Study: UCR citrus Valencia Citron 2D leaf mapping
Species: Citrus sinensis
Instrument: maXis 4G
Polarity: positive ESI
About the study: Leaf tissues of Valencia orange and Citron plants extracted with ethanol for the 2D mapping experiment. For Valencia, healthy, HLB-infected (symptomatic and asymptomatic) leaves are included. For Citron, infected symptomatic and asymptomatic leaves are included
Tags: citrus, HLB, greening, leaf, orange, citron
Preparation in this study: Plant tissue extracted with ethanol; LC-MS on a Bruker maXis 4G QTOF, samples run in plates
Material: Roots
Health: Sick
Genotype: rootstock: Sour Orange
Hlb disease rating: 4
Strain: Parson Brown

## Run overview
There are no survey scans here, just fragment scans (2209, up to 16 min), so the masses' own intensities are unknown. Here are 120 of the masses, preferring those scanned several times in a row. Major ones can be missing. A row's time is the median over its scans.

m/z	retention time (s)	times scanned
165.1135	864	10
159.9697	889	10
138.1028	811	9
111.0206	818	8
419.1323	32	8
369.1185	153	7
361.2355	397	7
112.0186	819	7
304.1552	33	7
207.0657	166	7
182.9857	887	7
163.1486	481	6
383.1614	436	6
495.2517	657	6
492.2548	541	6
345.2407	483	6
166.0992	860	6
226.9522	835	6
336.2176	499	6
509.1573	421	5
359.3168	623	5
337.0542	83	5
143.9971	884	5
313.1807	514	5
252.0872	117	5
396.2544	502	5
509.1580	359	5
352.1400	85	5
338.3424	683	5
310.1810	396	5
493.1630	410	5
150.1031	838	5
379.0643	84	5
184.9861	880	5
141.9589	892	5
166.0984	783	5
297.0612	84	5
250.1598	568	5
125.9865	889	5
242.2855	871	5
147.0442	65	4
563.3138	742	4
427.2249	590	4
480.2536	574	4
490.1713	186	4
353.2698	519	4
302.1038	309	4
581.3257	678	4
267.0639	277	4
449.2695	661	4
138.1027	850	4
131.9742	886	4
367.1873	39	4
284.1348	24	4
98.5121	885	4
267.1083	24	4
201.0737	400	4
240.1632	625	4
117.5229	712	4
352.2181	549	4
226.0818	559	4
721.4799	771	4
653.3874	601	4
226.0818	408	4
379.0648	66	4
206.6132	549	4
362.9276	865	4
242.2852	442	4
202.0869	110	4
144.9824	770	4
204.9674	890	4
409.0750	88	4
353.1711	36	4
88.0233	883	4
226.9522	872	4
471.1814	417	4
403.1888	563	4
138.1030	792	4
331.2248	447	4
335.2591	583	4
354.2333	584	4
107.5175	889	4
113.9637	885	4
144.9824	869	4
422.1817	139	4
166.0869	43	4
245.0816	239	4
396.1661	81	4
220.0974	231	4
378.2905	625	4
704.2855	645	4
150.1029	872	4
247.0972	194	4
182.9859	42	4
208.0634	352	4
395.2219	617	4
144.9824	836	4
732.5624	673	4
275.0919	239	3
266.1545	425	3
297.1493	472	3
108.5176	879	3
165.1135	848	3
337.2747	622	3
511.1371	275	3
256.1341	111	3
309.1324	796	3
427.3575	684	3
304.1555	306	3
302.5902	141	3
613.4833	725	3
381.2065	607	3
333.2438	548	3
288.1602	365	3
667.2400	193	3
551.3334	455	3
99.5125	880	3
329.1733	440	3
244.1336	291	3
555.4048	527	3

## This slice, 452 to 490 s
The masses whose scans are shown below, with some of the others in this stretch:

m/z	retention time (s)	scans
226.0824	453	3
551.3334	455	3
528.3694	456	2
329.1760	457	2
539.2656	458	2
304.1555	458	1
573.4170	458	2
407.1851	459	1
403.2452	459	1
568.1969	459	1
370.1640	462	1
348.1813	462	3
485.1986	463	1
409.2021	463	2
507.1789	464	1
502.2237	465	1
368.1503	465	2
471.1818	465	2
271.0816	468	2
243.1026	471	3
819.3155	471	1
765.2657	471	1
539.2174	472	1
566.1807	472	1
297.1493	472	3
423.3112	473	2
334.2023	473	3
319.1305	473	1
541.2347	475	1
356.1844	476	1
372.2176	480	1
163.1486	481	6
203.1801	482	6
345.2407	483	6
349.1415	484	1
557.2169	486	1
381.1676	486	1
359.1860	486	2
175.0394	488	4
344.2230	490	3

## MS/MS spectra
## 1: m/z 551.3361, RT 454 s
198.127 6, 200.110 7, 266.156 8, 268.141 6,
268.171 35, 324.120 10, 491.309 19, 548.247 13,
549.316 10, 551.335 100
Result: The ion is C32H48NaO6+. This scan alone may not settle the call.

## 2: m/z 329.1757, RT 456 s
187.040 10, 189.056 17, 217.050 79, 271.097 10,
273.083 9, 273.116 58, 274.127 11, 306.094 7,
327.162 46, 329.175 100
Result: Tentative composition C20H25O4+. This scan alone may not settle the call.

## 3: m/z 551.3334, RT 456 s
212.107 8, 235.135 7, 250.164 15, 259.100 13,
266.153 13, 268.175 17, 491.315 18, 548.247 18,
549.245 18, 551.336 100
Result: The ion is C32H48NaO6+. This scan alone may not settle the call.

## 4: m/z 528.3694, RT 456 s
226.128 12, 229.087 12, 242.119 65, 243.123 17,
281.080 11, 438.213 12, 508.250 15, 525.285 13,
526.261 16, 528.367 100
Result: Tentative composition C32H50NO5+. This ion alone may not settle the call.

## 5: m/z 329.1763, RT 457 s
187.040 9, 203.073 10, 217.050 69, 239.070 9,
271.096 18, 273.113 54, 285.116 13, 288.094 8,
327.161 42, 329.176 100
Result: Ion C20H25O4+, likely [M+H]+ of C20H24O4; structure open. This scan alone may not settle the call. Estimated probability 0.79.
Peak formulas, by exact mass:
m/z 217.050 C12H9O4+ (loss of C8H16)
m/z 273.113 C16H17O4+ (loss of C4H8)
m/z 329.176 C20H25O4+ precursor

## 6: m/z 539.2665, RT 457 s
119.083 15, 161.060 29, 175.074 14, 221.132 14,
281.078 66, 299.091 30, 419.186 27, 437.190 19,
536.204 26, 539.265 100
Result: Tentative composition C31H39O8+. This scan alone may not settle the call.

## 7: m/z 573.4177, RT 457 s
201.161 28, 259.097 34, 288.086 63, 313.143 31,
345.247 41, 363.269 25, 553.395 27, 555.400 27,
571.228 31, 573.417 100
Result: Tentative composition C35H57O6+. Much of the strong signal is not assigned to this ion.

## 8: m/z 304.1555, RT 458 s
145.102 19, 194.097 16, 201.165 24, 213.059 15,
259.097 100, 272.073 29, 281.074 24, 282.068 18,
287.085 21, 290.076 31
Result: Tentative composition C17H22NO4+. Much of the strong signal is not assigned to this ion.

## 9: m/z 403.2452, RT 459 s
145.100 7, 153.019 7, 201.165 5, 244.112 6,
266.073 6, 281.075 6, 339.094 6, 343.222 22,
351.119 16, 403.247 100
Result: Tentative composition C22H36NaO5+. This scan alone may not settle the call.

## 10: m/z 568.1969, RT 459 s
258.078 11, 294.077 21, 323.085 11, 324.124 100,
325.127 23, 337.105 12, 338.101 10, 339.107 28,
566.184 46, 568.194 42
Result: Tentatively Cn1c2c(OC3c4c(ccc5ccc(=O)oc45)OC(C)(C)C3O)cccc2c(=O)c2c(O)cc3c(c21)C=CC(C)(C)O3 (C33H29NO8, [M+H]+). Estimated probability 0.54. Class: Quinolines and derivatives. This scan alone may not settle the call.
Peak formulas, by exact mass:
m/z 258.078 C14H12NO4+
m/z 294.077 C17H12NO4+
m/z 324.124 C19H18NO4+
m/z 338.101 C16H18O8+•
m/z 339.107 C16H19O8+
m/z 568.194 C33H30NO8+ precursor
Candidates for C33H29NO8 [M+H]+, with the chance of each:
Cn1c2c(OC3c4c(ccc5ccc(=O)oc45)OC(C)(C)C3O)cccc2c(=O)c2c(O)cc3c(c21)C=CC(C)(C)O3 (0.54)
something else (0.46)

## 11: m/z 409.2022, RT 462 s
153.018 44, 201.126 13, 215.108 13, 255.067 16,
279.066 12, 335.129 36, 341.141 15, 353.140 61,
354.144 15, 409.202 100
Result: Tentatively Abyssinone V, CC(C)=CCc1cc(C2CC(=O)c3c(O)cc(O)cc3O2)cc(CC=C(C)C)c1O or a related isomer (C25H28O5, [M+H]+). Estimated probability 0.50.
Peak formulas, by exact mass:
m/z 153.018 C7H5O4+
m/z 279.066 C17H11O4+ (loss of C8H18O)
m/z 335.129 C21H19O4+ (loss of C4H10O)
m/z 353.140 C21H21O5+ (loss of C4H8)
m/z 409.202 C25H29O5+ precursor
Candidates for C25H28O5 [M+H]+, with the chance of each:
Abyssinone V, CC(C)=CCc1cc(C2CC(=O)c3c(O)cc(O)cc3O2)cc(CC=C(C)C)c1O (0.36)
CC(C)=CCc1cc(C2CC(=O)c3c(O)cc(O)cc3O2)cc2c1OC(C)(C)CC2 (0.05)
something else (0.59)

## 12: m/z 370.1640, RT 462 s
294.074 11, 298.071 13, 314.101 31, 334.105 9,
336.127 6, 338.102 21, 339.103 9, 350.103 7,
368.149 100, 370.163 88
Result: Tentative composition C19H25NNaO5+. This ion alone may not settle the call.

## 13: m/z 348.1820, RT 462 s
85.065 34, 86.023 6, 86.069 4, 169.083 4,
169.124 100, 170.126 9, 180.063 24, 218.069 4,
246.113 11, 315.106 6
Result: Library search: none. Formula: undetermined. Fragments with one fitting formula: 86.023 C3H4NO2+, 85.065 C5H9O+.

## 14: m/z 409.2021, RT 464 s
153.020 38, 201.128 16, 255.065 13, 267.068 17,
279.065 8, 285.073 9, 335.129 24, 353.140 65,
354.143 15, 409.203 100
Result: Tentatively 6,8-Diprenylnaringenin, CC(C)=CCc1c(O)c(CC=C(C)C)c2c(c1O)C(=O)CC(c1ccc(O)cc1)O2 or a related isomer (C25H28O5, [M+H]+). This scan alone may not settle the call. Estimated probability 0.53.
Peak formulas, by exact mass:
m/z 201.128 C14H17O+
m/z 255.065 C15H11O4+ (loss of C10H18O)
m/z 279.065 C17H11O4+ (loss of C8H18O)
m/z 335.129 C21H19O4+ (loss of C4H10O)
m/z 353.140 C21H21O5+ (loss of C4H8)
m/z 409.203 C25H29O5+ precursor
Candidates for C25H28O5 [M+H]+, with the chance of each:
6,8-Diprenylnaringenin, CC(C)=CCc1c(O)c(CC=C(C)C)c2c(c1O)C(=O)CC(c1ccc(O)cc1)O2 (0.08)
CC(C)=CCc1c(O)c(CC=C(C)C)c2c(c1O)C(=O)CC(c1cccc(O)c1)O2 (in silico) (0.04)
CC(C)=CCc1c(O)c(CC=C(C)C)c2c(c1O)C(=O)C(c1ccc(O)cc1)CO2 (0.04)
something else (0.84)

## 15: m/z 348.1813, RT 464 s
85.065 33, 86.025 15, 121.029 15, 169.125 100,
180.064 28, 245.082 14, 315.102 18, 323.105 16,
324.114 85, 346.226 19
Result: Tentative composition C19H26NO5+. This scan alone may not settle the call. Much of the strong signal is not assigned to this ion.

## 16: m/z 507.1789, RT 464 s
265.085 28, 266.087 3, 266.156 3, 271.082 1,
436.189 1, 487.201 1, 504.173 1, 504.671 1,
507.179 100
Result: Tentative composition C30H28NaO6+. This scan alone may not settle the call. Estimated probability 0.84.
Peak formulas, by exact mass:
m/z 265.085 C15H14NaO3+
m/z 507.179 C30H28NaO6+ precursor

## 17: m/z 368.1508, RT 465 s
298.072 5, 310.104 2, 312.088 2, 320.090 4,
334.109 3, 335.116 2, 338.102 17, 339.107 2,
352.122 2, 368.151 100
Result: Ion C21H22NO5+, likely [M+H]+ of C21H21NO5; structure open. This scan alone may not settle the call. Estimated probability 0.73.
Peak formulas, by exact mass:
m/z 298.072 C16H12NO5+ (loss of C5H10)
m/z 312.088 C17H14NO5+ (loss of C4H8)
m/z 334.109 C20H16NO4+
m/z 335.116 C20H17NO4+•
m/z 338.102 C19H16NO5+ (loss of C2H6)
m/z 368.151 C21H22NO5+ precursor

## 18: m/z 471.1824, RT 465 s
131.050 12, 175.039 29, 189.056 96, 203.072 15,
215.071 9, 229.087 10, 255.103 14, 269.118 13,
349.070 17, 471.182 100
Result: Ion C29H27O6+, likely [M+H]+ of C29H26O6; structure open. Estimated probability 0.92. Class: Coumarins and derivatives.
Peak formulas, by exact mass:
m/z 131.050 C9H7O+
m/z 175.039 C10H7O3+
m/z 189.056 C11H9O3+
m/z 215.071 C13H11O3+
m/z 229.087 C14H13O3+
m/z 269.118 C17H17O3+
m/z 349.070 C20H13O6+ (loss of C9H14)
m/z 471.182 C29H27O6+ precursor

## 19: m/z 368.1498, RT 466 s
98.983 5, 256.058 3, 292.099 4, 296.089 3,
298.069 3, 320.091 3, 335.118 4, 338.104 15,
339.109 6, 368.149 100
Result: Ion C21H22NO5+, likely [M+H]+ of C21H21NO5; structure open.

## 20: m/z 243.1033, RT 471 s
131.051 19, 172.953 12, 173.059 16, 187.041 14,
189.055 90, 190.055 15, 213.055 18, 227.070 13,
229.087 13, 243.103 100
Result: The ion is C15H15O3+. This scan alone may not settle the call. Estimated probability 0.94.
Peak formulas, by exact mass:
m/z 173.059 C11H9O2+ (loss of C4H6O)
m/z 189.055 C11H9O3+ (loss of C4H6)
m/z 213.055 C13H9O3+ (loss of C2H6)
m/z 227.070 C14H11O3+ (loss of CH4)
m/z 229.087 C14H13O3+ (loss of CH2)
m/z 243.103 C15H15O3+ precursor
Candidates for C15H16O4 [M+H-H2O]+, with the chance of each:
Auraptenol, C=C(C)C(O)Cc1c(OC)ccc2ccc(=O)oc12 (0.14)
something else (0.86)

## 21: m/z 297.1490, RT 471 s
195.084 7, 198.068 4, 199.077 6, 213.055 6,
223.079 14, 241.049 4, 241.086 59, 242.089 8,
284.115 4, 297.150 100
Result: The ion is C19H21O3+. This scan alone may not settle the call. Estimated probability 0.91.
Peak formulas, by exact mass:
m/z 213.055 C13H9O3+ (loss of C6H12)
m/z 241.086 C15H13O3+ (loss of C4H8)
m/z 297.150 C19H21O3+ precursor

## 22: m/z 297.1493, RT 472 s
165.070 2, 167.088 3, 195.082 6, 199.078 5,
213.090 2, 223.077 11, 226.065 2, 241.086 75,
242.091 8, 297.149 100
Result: The ion is C19H21O3+. This scan alone may not settle the call. Estimated probability 0.91.
Peak formulas, by exact mass:
m/z 241.086 C15H13O3+ (loss of C4H8)
m/z 297.149 C19H21O3+ precursor

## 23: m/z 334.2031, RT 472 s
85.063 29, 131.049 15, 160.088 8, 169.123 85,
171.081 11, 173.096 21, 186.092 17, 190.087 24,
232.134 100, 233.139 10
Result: Ion C19H28NO4+, likely [M+H]+ of C19H27NO4; structure open. Estimated probability 0.85.
Peak formulas, by exact mass:
m/z 131.049 C9H7O+
m/z 169.123 C10H17O2+ (loss of C9H11NO2)
m/z 171.081 C12H11O+ (loss of C7H17NO3)
m/z 173.096 C12H13O+ (loss of C7H15NO3)
m/z 186.092 C12H12NO+ (loss of C7H16O3)
m/z 190.087 C11H12NO2+ (loss of C8H16O2)
m/z 232.134 C14H18NO2+ (loss of C5H10O2)

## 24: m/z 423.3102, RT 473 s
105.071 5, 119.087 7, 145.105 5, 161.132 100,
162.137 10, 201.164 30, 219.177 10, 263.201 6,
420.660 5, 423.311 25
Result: Tentative composition C25H43O5+. This scan alone may not settle the call.

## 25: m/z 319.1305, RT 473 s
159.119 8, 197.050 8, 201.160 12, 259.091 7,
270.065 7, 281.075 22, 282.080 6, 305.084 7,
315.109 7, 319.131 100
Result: Tentative composition C19H20NaO3+. This ion alone may not settle the call.

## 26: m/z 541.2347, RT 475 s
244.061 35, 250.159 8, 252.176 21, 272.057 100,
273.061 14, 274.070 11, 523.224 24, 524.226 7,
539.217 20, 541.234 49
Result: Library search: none. Ranked ion formulas (unconfirmed): C24H37N4O8S+, score 0.26. Losses from the precursor: H2O to 523.224.

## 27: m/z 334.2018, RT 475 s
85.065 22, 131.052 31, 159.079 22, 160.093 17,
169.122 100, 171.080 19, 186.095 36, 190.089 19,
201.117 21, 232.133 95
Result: Ion C19H28NO4+, likely [M+H]+ of C19H27NO4; structure open. This scan alone may not settle the call. Estimated probability 0.76.
Peak formulas, by exact mass:
m/z 85.065 C5H9O+
m/z 169.122 C10H17O2+ (loss of C9H11NO2)
m/z 171.080 C12H11O+ (loss of C7H17NO3)
m/z 232.133 C14H18NO2+ (loss of C5H10O2)

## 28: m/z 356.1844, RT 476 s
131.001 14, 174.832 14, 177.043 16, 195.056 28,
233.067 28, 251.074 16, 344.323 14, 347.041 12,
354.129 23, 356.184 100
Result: Comes out with scan 23, and the two masses fit one molecule, C19H27NO4, as [M+H]+ there and [M+Na]+ here. That would make the ion C19H27NNaO4+.

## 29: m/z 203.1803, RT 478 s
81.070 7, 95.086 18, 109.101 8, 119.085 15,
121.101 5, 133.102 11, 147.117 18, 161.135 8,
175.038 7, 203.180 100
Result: The ion is C15H23+. Estimated probability 1.00.
Peak formulas, by exact mass:
m/z 81.070 C6H9+ (loss of C9H14)
m/z 95.086 C7H11+ (loss of C8H12)
m/z 109.101 C8H13+ (loss of C7H10)
m/z 119.085 C9H11+ (loss of C6H12)
m/z 121.101 C9H13+ (loss of C6H10)
m/z 133.102 C10H13+ (loss of C5H10)
m/z 147.117 C11H15+ (loss of C4H8)
m/z 203.180 C15H23+ precursor

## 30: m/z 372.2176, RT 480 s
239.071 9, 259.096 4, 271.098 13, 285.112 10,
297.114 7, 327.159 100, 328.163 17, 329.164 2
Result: Tentative composition C22H30NO4+. Estimated probability 0.75.
Peak formulas, by exact mass:
m/z 271.098 C16H15O4+ (loss of C6H15N)
m/z 285.112 C17H17O4+ (loss of C5H13N)
m/z 327.159 C20H23O4+ (loss of C2H7N)

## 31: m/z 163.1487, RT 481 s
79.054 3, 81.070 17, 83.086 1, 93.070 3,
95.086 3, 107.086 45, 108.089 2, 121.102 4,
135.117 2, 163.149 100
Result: The ion is C12H19+. Estimated probability 1.00.
Peak formulas, by exact mass:
m/z 79.054 C6H7+ (loss of C6H12)
m/z 81.070 C6H9+ (loss of C6H10)
m/z 93.070 C7H9+ (loss of C5H10)
m/z 95.086 C7H11+ (loss of C5H8)
m/z 107.086 C8H11+ (loss of C4H8)
m/z 121.102 C9H13+ (loss of C3H6)
m/z 163.149 C12H19+ precursor

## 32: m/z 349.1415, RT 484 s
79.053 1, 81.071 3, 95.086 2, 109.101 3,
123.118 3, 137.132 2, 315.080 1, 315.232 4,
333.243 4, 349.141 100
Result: The ion is C20H22NaO4+. This ion alone may not settle the call.

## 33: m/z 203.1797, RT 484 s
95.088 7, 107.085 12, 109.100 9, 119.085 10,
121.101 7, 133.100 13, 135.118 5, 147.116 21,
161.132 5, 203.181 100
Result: The ion is C15H23+.

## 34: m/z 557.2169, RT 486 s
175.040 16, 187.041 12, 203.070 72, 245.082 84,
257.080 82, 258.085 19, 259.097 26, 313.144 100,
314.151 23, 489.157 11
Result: Ion C33H33O8+, likely [M+H]+ of C33H32O8; structure open. Estimated probability 0.95. Class: Coumarins and derivatives.
Peak formulas, by exact mass:
m/z 175.040 C10H7O3+
m/z 203.070 C12H11O3+
m/z 245.082 C14H13O4+
m/z 257.080 C15H13O4+
m/z 259.097 C15H15O4+
m/z 313.144 C19H21O4+
m/z 489.157 C28H25O8+ (loss of C5H8)
Candidates for C33H32O8 [M+H]+, with the chance of each:
C=CC(C)(C)c1c2c(c(OC3c4c(ccc5ccc(=O)oc45)OC(C)(C)C3O)c3ccc(=O)oc13)C=CC(C)(C)O2 (0.18)
something else (0.82)

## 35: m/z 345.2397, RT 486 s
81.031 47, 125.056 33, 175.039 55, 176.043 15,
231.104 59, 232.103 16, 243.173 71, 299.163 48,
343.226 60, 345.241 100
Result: The ion is C20H34NaO3+. This scan alone may not settle the call.

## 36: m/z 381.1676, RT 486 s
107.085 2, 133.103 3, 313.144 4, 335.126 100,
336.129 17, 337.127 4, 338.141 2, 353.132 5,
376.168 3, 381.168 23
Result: Ion C21H26NaO5+, likely [M+Na]+ of C21H26O5; structure open. This ion alone may not settle the call. Estimated probability 0.89.
Peak formulas, by exact mass:
m/z 313.144 C19H21O4+ (loss of C2H5NaO)
m/z 335.126 C19H20NaO4+ (loss of C2H6O)
m/z 381.168 C21H26NaO5+ precursor

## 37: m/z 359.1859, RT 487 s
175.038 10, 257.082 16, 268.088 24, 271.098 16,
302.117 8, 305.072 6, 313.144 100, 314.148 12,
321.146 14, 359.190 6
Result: Comes out with scan 36, and the two masses fit one molecule, C21H26O5, as [M+Na]+ there and [M+H]+ here. That would make the ion C21H27O5+.
Peak formulas, by exact mass:
m/z 257.082 C15H13O4+ (loss of C6H14O)
m/z 271.098 C16H15O4+ (loss of C5H12O)
m/z 313.144 C19H21O4+ (loss of C2H6O)
m/z 359.190 C21H27O5+ precursor

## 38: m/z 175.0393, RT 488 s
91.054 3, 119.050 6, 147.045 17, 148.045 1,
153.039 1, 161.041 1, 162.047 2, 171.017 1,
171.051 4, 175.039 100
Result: Ion C10H7O3+, likely [M+H]+ of C10H6O3; structure open. This scan alone may not settle the call. Estimated probability 0.72.
Peak formulas, by exact mass:
m/z 91.054 C7H7+ (loss of C3O3)
m/z 119.050 C8H7O+ (loss of C2O2)
m/z 147.045 C9H7O2+ (loss of CO)
m/z 175.039 C10H7O3+ precursor
Candidates for C10H6O3 [M+H]+, with the chance of each:
4-oxochromene-6-carbaldehyde, O=Cc1ccc2occc(=O)c2c1 (0.15)
4-oxochromene-8-carbaldehyde, O=Cc1cccc2c(=O)ccoc12 (0.05)
4-oxochromene-7-carbaldehyde, O=Cc1ccc2c(=O)ccoc2c1 (0.03)
something else (0.77)

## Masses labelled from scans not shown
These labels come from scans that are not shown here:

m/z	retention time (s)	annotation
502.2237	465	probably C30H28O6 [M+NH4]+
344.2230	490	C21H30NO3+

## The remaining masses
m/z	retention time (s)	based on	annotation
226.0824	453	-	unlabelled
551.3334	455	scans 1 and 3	probably C32H48NaO6+
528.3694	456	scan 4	tentatively C32H50NO5+
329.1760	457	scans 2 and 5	probably C20H24O4 [M+H]+
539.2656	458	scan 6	tentatively C31H39O8+
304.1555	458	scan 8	tentatively C17H22NO4+ (the spectrum may be mixed)
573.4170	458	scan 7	tentatively C35H57O6+ (the spectrum may be mixed)
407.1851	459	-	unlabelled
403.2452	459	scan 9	tentatively C22H36NaO5+
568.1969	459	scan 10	tentatively Cn1c2c(OC3c4c(ccc5ccc(=O)oc45)OC(C)(C)C3O)cccc2c(=O)c2c(O)cc3c(c21)C=CC(C)(C)O3, C33H29NO8 [M+H]+
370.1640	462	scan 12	tentatively C19H25NNaO5+
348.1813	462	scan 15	tentatively C19H26NO5+ (the spectrum may be mixed)
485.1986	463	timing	probably [M+H]+ of the molecule that gives 502.2237 (C30H28O6)
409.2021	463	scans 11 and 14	tentatively Abyssinone V or an isomer, C25H28O5 [M+H]+
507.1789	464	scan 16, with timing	probably [M+Na]+ of the molecule that gives 502.2237 (C30H28O6)
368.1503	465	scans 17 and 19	probably C21H21NO5 [M+H]+
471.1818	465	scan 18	probably C29H26O6 [M+H]+
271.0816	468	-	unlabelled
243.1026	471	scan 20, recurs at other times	probably C15H15O3+ (perhaps background, or a peak's tail)
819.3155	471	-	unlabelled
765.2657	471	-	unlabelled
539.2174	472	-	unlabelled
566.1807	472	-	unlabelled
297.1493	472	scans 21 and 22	probably C19H21O3+
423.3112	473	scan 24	tentatively C25H43O5+
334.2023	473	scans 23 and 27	probably C19H27NO4 [M+H]+
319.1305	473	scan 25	tentatively C19H20NaO3+
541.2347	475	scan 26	unlabelled
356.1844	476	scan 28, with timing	probably [M+Na]+ of the molecule that gives 334.2023 (C19H27NO4)
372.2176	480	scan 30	tentatively C22H30NO4+
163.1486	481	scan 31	C12H19+
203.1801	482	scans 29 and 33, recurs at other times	C15H23+ (perhaps background, or a peak's tail)
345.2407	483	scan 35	probably C20H34NaO3+
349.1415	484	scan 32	probably C20H22NaO4+
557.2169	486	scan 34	probably C33H32O8 [M+H]+
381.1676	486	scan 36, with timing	probably [M+Na]+ of the molecule that gives 359.1860 (C21H26O5)
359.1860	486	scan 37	probably C21H26O5 [M+H]+
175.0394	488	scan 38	probably C10H6O3 [M+H]+

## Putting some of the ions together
- At 465 s, 3 masses probably come from one molecule, C30H28O6: 502.2237 [M+NH4]+, 485.1986 [M+H]+ and 507.1789 [M+Na]+.
- At 473 s, 2 masses probably come from one molecule, C19H27NO4: 334.2023 [M+H]+ and 356.1844 [M+Na]+.
- At 486 s, 2 masses probably come from one molecule, C21H26O5: 359.1860 [M+H]+ and 381.1676 [M+Na]+.